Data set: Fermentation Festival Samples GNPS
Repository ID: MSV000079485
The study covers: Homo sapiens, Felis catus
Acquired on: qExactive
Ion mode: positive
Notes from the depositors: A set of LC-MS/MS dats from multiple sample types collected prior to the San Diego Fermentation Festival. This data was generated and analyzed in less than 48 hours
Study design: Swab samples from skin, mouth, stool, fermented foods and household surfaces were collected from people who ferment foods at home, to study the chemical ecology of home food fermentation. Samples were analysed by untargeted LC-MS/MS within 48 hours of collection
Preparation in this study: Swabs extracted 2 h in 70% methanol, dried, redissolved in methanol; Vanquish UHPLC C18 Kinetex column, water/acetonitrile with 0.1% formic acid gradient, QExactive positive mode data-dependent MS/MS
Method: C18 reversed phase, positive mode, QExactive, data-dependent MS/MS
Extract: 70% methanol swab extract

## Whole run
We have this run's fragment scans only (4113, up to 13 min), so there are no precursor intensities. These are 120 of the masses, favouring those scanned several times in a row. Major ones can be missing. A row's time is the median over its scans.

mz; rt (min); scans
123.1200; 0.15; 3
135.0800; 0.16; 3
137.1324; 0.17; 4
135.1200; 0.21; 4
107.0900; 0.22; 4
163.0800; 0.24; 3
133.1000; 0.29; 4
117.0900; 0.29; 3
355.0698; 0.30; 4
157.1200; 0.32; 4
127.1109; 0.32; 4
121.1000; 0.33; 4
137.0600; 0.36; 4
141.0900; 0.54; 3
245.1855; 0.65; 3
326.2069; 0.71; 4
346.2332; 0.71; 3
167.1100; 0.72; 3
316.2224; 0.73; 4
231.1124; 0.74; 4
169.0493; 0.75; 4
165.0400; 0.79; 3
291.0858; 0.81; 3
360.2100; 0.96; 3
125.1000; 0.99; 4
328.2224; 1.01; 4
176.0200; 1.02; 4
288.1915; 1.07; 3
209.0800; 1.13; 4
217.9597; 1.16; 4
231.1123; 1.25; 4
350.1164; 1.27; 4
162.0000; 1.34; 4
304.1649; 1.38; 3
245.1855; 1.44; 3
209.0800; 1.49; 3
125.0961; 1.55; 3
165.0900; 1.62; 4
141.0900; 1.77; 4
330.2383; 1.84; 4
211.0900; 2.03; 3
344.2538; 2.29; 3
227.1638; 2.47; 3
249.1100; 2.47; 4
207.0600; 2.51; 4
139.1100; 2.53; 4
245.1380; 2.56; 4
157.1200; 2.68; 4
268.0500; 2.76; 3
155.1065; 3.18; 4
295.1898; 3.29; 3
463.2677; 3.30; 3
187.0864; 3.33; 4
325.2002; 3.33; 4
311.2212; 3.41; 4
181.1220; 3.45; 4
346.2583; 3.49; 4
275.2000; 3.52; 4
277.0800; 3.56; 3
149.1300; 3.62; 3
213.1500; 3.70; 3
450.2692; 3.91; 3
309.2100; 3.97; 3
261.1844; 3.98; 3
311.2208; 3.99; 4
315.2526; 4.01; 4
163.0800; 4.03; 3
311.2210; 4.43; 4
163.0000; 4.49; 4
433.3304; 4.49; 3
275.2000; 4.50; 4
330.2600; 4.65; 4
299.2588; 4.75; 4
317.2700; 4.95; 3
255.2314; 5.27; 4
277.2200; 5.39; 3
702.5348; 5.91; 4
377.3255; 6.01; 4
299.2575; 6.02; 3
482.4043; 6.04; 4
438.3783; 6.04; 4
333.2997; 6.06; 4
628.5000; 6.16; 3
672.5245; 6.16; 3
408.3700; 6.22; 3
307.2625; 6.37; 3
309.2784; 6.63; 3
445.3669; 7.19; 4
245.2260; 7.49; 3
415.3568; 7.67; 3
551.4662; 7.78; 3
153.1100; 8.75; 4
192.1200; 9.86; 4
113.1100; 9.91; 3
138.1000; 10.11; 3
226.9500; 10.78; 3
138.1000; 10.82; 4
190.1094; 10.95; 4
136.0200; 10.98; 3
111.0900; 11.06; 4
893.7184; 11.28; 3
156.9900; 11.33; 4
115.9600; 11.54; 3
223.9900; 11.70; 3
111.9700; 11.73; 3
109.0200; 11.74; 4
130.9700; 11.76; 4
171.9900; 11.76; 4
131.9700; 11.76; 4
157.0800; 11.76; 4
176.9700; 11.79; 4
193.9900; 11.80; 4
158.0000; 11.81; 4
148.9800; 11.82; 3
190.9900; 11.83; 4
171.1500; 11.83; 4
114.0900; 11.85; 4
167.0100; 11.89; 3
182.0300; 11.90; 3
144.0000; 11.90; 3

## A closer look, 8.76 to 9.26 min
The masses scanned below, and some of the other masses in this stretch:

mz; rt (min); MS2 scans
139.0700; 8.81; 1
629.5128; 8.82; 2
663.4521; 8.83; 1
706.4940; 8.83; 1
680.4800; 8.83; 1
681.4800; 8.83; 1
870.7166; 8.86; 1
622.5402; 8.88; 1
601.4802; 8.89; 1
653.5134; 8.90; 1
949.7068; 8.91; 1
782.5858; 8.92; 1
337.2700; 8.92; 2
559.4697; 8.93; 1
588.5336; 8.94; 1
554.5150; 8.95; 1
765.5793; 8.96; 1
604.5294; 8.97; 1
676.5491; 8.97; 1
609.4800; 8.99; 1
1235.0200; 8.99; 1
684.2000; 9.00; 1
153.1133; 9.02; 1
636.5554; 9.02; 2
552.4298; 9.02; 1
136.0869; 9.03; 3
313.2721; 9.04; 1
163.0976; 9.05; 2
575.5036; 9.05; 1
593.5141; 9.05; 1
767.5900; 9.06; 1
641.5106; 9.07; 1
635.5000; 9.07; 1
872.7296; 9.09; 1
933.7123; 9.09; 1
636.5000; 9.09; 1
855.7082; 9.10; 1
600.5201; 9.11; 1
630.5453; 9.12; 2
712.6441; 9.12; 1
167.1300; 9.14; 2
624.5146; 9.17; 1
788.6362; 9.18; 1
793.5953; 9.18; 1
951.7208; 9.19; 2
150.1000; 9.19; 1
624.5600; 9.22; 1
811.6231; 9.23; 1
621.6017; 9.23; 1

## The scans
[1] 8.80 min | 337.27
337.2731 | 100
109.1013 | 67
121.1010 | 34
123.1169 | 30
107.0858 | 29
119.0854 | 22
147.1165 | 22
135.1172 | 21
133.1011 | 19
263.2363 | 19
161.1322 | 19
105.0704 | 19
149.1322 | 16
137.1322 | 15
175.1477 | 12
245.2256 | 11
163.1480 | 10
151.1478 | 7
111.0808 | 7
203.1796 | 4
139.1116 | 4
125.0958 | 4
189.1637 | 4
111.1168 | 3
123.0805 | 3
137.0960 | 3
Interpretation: Small ions: 137.1322 C10H17+, 135.1172 C10H15+, 133.1011 C10H13+, 125.0958 C8H13O+, 123.1169 C9H15+, 119.0854 C9H11+, 111.0808 C7H11O+, 109.1013 C8H13+, 107.0858 C8H11+, 105.0704 C8H9+. No formula scored well. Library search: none.

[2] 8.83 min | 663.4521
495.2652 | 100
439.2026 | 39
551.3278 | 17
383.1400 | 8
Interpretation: Neutral formula C42H63O4P ([M+H]+); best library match Tris(2,4-di-tert-butylphenyl)phosphate, SMILES CC(C)(C)c1ccc(OP(=O)(Oc2ccc(C(C)(C)C)cc2C(C)(C)C)Oc2ccc(C(C)(C)C)cc2C(C)(C)C)c(C(C)(C)C)c1.
Annotated peaks:
- m/z 383.1400 C22H24O4P+
- m/z 439.2026 C26H32O4P+
- m/z 495.2652 C30H40O4P+
- m/z 551.3278 C34H48O4P+

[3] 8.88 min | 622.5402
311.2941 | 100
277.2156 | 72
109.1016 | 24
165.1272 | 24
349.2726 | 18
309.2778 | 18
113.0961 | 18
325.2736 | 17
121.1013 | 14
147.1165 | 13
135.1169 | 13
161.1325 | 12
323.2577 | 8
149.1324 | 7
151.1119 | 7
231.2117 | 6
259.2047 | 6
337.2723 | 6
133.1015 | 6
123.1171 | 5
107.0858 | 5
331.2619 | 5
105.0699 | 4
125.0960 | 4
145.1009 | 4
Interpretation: Small ions: 165.1272 C11H17O+, 161.1325 C12H17+, 151.1119 C10H15O+, 149.1324 C11H17+, 147.1165 C11H15+, 135.1169 C10H15+, 133.1015 C10H13+, 123.1171 C9H15+, 113.0961 C7H13O+, 109.1016 C8H13+. No formula scored well. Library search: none.

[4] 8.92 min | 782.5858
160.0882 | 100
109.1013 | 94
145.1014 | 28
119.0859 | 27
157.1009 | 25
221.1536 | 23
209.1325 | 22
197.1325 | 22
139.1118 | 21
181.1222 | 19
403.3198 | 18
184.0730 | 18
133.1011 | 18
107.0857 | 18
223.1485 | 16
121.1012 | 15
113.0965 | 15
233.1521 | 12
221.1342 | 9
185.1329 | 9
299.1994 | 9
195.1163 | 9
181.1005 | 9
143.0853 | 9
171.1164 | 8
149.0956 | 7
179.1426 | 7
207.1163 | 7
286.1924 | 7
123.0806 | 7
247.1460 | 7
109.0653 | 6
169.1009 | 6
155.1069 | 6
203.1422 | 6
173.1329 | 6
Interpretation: Small ions: 173.1329 C13H17+, 171.1164 C13H15+, 169.1009 C13H13+, 157.1009 C12H13+, 155.1069 C9H15O2+, 145.1014 C11H13+, 143.0853 C11H11+, 139.1118 C9H15O+, 133.1011 C10H13+, 123.0806 C8H11O+, 119.0859 C9H11+, 113.0965 C7H13O+, 109.1013 C8H13+, 109.0653 C7H9O+, 107.0857 C8H11+. No formula scored well. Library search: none.

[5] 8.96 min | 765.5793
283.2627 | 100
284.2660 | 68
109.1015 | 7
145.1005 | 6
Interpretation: Small ions: 145.1005 C11H13+, 109.1015 C8H13+. No formula scored well. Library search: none.

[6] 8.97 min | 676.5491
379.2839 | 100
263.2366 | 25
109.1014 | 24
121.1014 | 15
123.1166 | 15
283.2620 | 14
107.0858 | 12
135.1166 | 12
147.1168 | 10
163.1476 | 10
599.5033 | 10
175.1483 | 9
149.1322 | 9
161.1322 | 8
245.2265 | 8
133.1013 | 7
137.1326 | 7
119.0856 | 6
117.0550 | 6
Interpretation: Small ions: 163.1476 C12H19+, 161.1322 C12H17+, 149.1322 C11H17+, 147.1168 C11H15+, 137.1326 C10H17+, 135.1166 C10H15+, 133.1013 C10H13+, 123.1166 C9H15+, 119.0856 C9H11+, 117.0550 C5H9O3+, 109.1014 C8H13+, 107.0858 C8H11+. No formula scored well. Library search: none.

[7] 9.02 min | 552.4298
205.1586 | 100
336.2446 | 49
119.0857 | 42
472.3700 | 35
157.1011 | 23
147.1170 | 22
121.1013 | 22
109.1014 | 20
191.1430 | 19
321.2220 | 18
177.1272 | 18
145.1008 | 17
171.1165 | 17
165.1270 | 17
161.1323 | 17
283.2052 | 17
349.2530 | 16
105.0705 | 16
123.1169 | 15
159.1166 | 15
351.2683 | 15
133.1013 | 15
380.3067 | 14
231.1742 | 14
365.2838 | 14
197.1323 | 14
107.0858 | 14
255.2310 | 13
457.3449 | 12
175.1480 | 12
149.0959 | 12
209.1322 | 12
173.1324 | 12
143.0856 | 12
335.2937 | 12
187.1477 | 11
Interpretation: Small ions: 173.1324 C13H17+, 171.1165 C13H15+, 161.1323 C12H17+, 159.1166 C12H15+, 157.1011 C12H13+, 149.0959 C10H13O+, 147.1170 C11H15+, 145.1008 C11H13+, 143.0856 C11H11+, 133.1013 C10H13+, 123.1169 C9H15+, 119.0857 C9H11+, 109.1014 C8H13+, 107.0858 C8H11+, 105.0705 C8H9+. No formula scored well. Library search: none.

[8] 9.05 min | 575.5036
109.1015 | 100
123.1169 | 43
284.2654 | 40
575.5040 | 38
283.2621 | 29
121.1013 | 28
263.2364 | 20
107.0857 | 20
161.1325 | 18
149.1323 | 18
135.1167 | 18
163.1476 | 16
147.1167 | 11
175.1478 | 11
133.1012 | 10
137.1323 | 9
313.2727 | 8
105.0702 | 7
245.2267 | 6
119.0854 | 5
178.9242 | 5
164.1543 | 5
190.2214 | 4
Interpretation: Small ions: 163.1476 C12H19+, 161.1325 C12H17+, 149.1323 C11H17+, 147.1167 C11H15+, 137.1323 C10H17+, 135.1167 C10H15+, 133.1012 C10H13+, 123.1169 C9H15+, 119.0854 C9H11+, 109.1015 C8H13+, 107.0857 C8H11+, 105.0702 C8H9+. No formula scored well. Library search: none.

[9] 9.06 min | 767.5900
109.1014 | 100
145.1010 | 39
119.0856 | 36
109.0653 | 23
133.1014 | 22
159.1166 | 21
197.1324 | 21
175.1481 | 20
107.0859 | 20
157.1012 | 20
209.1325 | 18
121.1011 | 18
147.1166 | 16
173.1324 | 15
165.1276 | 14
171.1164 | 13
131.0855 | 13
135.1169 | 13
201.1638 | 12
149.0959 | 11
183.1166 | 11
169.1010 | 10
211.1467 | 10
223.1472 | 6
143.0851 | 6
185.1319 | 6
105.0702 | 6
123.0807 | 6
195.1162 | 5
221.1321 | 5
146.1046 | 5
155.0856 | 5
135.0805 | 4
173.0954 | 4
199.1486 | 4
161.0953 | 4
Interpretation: Small ions: 173.1324 C13H17+, 171.1164 C13H15+, 169.1010 C13H13+, 165.1276 C11H17O+, 159.1166 C12H15+, 157.1012 C12H13+, 149.0959 C10H13O+, 147.1166 C11H15+, 145.1010 C11H13+, 143.0851 C11H11+, 135.1169 C10H15+, 133.1014 C10H13+, 131.0855 C10H11+, 123.0807 C8H11O+, 119.0856 C9H11+, 109.1014 C8H13+, 109.0653 C7H9O+, 107.0859 C8H11+, 105.0702 C8H9+. No formula scored well. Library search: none.

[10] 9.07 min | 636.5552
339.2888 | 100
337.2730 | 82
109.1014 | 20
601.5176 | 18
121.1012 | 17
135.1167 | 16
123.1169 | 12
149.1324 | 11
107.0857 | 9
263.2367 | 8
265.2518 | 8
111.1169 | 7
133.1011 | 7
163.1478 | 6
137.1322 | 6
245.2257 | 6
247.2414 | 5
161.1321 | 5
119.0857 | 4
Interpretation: The fragments point to diacylglycerol: DG 18:1_18:2, C39H70O5, [M+NH4]+.
Annotated peaks:
- m/z 107.0857 C8H11+
- m/z 109.1014 C8H13+
- m/z 111.1169 C8H15+
- m/z 119.0857 C9H11+
- m/z 123.1169 C9H15+
- m/z 133.1011 C10H13+
- m/z 135.1167 C10H15+
- m/z 137.1322 C10H17+
- m/z 149.1324 C11H17+
- m/z 161.1321 C12H17+
- m/z 163.1478 C12H19+
- m/z 245.2257 C18H29+
- m/z 247.2414 C18H31+
- m/z 263.2367 C18H31O+
- m/z 265.2518 C18H33O+
- m/z 337.2730 C21H37O3+
- m/z 339.2888 C21H39O3+
- m/z 601.5176 C39H69O4+ loss of H2O + NH3

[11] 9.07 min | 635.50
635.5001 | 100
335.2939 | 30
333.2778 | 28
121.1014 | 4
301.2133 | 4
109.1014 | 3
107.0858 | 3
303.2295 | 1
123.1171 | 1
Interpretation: Small ions: 109.1014 C8H13+, 107.0858 C8H11+. No formula scored well. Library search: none.

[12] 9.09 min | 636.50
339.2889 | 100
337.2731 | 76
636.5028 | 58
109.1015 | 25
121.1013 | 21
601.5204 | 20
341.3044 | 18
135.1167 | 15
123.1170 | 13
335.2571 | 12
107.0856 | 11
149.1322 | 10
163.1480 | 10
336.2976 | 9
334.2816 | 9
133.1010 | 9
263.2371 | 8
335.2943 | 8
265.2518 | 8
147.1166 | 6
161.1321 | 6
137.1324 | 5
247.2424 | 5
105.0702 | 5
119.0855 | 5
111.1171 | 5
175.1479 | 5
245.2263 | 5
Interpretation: Small ions: 163.1480 C12H19+, 161.1321 C12H17+, 149.1322 C11H17+, 147.1166 C11H15+, 137.1324 C10H17+, 135.1167 C10H15+, 133.1010 C10H13+, 123.1170 C9H15+, 119.0855 C9H11+, 109.1015 C8H13+, 107.0856 C8H11+, 105.0702 C8H9+. No formula scored well. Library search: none.

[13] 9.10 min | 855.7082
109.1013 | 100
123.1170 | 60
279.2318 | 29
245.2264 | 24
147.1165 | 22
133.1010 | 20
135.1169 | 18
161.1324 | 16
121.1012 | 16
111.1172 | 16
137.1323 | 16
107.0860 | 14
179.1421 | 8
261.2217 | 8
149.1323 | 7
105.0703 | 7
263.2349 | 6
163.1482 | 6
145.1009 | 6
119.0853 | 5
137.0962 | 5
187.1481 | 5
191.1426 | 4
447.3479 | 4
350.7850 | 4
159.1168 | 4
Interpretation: Small ions: 163.1482 C12H19+, 161.1324 C12H17+, 149.1323 C11H17+, 147.1165 C11H15+, 145.1009 C11H13+, 137.1323 C10H17+, 135.1169 C10H15+, 133.1010 C10H13+, 123.1170 C9H15+, 119.0853 C9H11+, 111.1172 C8H15+, 109.1013 C8H13+, 107.0860 C8H11+, 105.0703 C8H9+. No formula scored well. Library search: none.

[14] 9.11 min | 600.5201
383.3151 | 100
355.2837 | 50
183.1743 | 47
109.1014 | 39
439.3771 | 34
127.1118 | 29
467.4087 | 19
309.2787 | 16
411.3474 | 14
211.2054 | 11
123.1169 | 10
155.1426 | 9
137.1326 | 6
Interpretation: Level 3: TG 32:0 | C35H66O6 | [M+NH4]+.
Annotated peaks:
- m/z 109.1014 C8H13+
- m/z 123.1169 C9H15+
- m/z 127.1118 C8H15O+
- m/z 137.1326 C10H17+
- m/z 155.1426 C10H19O+
- m/z 183.1743 C12H23O+
- m/z 211.2054 C14H27O+
- m/z 309.2787 C20H37O2+
- m/z 355.2837 C21H39O4+
- m/z 383.3151 C23H43O4+
- m/z 411.3474 C25H47O4+
- m/z 439.3771 C27H51O4+
- m/z 467.4087 C29H55O4+

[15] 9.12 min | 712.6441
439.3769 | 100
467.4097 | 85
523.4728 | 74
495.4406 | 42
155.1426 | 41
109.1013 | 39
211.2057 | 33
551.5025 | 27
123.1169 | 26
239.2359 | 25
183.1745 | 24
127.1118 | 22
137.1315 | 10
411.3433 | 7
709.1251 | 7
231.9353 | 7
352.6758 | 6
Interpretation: Lipid: TG 40:0 (C43H82O6, [M+NH4]+).
Annotated peaks:
- m/z 109.1013 C8H13+
- m/z 123.1169 C9H15+
- m/z 127.1118 C8H15O+
- m/z 137.1315 C10H17+
- m/z 155.1426 C10H19O+
- m/z 183.1745 C12H23O+
- m/z 211.2057 C14H27O+
- m/z 239.2359 C16H31O+
- m/z 439.3769 C27H51O4+
- m/z 467.4097 C29H55O4+
- m/z 495.4406 C31H59O4+
- m/z 523.4728 C33H63O4+
- m/z 551.5025 C35H67O4+

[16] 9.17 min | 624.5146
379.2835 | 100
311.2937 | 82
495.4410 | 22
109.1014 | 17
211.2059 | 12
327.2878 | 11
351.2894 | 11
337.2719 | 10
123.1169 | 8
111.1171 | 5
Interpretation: Small ions: 123.1169 C9H15+, 111.1171 C8H15+, 109.1014 C8H13+. No formula scored well. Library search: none.

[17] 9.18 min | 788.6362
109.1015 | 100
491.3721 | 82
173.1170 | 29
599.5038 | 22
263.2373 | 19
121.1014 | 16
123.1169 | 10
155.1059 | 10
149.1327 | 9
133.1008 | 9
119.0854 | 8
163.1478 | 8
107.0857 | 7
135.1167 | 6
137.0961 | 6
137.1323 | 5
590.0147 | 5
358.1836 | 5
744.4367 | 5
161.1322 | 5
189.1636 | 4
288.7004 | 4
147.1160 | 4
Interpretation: Small ions: 173.1170 C9H17O3+, 163.1478 C12H19+, 149.1327 C11H17+, 137.1323 C10H17+, 137.0961 C9H13O+, 135.1167 C10H15+, 133.1008 C10H13+, 123.1169 C9H15+, 119.0854 C9H11+, 109.1015 C8H13+, 107.0857 C8H11+. No formula scored well. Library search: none.

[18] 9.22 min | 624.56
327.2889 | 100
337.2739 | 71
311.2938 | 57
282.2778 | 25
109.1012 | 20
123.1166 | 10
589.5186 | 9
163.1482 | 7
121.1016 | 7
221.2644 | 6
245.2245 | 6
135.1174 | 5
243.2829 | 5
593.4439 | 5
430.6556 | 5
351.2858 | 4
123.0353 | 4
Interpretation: Small ions: 163.1482 C12H19+, 135.1174 C10H15+, 123.1166 C9H15+, 109.1012 C8H13+. No formula scored well. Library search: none.

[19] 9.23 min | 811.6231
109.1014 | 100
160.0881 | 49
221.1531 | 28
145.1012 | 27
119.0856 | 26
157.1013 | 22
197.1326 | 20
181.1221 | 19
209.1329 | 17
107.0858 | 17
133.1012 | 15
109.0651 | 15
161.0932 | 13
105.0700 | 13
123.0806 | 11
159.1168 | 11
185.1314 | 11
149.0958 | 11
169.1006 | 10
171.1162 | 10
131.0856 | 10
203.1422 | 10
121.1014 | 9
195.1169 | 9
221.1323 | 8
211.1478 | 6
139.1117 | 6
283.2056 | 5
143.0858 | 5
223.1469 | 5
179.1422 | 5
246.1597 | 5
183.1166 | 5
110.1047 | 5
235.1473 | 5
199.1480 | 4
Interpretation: Small ions: 171.1162 C13H15+, 169.1006 C13H13+, 159.1168 C12H15+, 157.1013 C12H13+, 149.0958 C10H13O+, 145.1012 C11H13+, 143.0858 C11H11+, 139.1117 C9H15O+, 133.1012 C10H13+, 131.0856 C10H11+, 123.0806 C8H11O+, 119.0856 C9H11+, 109.1014 C8H13+, 109.0651 C7H9O+, 107.0858 C8H11+, 105.0700 C8H9+. No formula scored well. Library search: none.

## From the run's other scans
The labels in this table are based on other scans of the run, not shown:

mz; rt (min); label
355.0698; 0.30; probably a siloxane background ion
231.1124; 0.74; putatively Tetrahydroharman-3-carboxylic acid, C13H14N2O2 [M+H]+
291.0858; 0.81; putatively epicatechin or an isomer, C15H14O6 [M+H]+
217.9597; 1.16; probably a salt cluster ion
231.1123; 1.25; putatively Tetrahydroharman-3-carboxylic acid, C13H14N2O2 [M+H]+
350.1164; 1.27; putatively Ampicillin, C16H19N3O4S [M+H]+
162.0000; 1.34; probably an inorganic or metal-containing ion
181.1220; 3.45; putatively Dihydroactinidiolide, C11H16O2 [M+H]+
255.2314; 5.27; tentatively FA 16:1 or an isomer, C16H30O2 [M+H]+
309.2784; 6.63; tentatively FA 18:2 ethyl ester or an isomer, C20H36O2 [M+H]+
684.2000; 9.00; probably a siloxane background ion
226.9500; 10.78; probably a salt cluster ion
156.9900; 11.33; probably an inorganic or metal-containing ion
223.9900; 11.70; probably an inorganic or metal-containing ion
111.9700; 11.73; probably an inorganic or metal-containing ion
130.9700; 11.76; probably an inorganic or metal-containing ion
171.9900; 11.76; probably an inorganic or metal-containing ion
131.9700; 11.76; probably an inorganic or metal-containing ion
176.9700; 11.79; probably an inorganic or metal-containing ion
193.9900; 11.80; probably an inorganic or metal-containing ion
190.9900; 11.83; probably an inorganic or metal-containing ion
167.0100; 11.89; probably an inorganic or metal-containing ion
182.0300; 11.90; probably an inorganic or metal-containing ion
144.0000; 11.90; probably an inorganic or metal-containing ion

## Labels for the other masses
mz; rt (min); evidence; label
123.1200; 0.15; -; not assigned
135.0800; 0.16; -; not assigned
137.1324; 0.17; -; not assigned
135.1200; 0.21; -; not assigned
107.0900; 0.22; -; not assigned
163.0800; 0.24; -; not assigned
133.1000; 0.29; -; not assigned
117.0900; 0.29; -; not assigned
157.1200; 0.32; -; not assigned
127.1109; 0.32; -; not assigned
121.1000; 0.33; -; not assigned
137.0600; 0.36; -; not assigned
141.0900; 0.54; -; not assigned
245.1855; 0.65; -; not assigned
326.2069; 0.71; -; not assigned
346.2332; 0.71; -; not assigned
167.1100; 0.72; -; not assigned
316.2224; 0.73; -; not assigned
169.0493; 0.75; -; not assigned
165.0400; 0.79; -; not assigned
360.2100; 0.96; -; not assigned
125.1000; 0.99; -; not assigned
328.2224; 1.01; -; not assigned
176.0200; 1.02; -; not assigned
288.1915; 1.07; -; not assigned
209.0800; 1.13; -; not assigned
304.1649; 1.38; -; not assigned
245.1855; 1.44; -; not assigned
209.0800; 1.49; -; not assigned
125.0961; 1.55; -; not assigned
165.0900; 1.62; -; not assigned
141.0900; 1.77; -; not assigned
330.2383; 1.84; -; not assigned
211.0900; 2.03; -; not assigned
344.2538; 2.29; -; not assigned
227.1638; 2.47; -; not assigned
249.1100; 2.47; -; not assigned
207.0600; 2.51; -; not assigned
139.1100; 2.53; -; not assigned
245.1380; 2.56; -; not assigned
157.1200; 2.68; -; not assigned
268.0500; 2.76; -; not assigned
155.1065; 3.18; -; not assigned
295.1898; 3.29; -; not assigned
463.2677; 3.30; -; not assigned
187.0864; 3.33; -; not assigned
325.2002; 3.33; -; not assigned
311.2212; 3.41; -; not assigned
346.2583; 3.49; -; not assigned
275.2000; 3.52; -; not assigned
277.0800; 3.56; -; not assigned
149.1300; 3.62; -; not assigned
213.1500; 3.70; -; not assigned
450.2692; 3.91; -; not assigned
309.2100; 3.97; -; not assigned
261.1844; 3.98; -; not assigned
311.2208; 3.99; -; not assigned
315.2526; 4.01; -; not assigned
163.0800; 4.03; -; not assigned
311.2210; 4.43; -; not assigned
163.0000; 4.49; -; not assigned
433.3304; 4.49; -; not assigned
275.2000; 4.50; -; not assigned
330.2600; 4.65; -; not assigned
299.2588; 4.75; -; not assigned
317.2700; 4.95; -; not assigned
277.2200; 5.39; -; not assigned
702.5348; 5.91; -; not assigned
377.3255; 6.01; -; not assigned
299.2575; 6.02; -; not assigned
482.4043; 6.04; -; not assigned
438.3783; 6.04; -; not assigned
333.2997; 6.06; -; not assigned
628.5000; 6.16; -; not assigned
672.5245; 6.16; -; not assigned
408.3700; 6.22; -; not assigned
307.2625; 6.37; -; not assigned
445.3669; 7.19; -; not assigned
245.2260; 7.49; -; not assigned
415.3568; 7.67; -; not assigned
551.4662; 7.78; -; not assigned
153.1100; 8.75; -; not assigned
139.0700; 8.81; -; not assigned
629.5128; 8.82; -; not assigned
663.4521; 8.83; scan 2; putatively Tris(2,4-di-tert-butylphenyl)phosphate, C42H63O4P [M+H]+, usually a lab contaminant
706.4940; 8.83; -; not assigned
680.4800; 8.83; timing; probably [M+NH4]+ of the molecule that gives 663.4521 (putatively Tris(2,4-di-tert-butylphenyl)phosphate), usually a lab contaminant
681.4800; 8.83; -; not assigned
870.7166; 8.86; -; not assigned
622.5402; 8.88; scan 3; not assigned
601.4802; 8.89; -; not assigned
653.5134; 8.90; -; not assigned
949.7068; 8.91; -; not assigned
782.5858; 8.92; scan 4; not assigned
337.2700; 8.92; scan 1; not assigned
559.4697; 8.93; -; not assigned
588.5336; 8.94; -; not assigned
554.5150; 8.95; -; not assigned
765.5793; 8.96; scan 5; not assigned
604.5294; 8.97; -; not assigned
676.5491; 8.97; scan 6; not assigned
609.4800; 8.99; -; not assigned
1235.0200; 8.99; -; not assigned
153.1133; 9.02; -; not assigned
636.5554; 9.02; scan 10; DG 18:1_18:2, C39H70O5 [M+NH4]+
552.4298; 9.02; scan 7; not assigned
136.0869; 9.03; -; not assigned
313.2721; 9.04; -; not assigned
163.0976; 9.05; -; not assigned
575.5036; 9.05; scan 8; not assigned
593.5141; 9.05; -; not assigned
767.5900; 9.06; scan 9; not assigned
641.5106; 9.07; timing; probably [M+Na]+ of the molecule that gives 636.5554 (DG 18:1_18:2)
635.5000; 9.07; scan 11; not assigned
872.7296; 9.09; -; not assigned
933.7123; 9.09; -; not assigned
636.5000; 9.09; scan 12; not assigned
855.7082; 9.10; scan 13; not assigned
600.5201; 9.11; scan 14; TG 32:0, C35H66O6 [M+NH4]+
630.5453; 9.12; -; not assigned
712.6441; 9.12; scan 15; TG 40:0, C43H82O6 [M+NH4]+
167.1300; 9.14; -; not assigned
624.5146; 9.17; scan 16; not assigned
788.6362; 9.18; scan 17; not assigned
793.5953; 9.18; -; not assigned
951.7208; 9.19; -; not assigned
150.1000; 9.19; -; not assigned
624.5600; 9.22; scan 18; not assigned
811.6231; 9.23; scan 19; not assigned
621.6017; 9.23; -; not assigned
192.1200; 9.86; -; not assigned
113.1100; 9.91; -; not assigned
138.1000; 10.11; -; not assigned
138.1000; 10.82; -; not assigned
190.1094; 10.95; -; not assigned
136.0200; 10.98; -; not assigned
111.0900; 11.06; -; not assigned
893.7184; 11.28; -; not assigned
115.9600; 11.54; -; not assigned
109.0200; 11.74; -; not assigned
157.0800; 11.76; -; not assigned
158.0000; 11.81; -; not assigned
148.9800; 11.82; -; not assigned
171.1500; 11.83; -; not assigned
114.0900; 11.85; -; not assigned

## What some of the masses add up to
- At 8.83 min, 2 masses probably come from one molecule, putatively Tris(2,4-di-tert-butylphenyl)phosphate (C42H63O4P), usually a lab contaminant: 663.4521 [M+H]+ and 680.4800 [M+NH4]+.
- At 9.02 min, 2 masses probably come from one molecule, DG 18:1_18:2 (C39H70O5): 636.5554 [M+NH4]+ and 641.5106 [M+Na]+.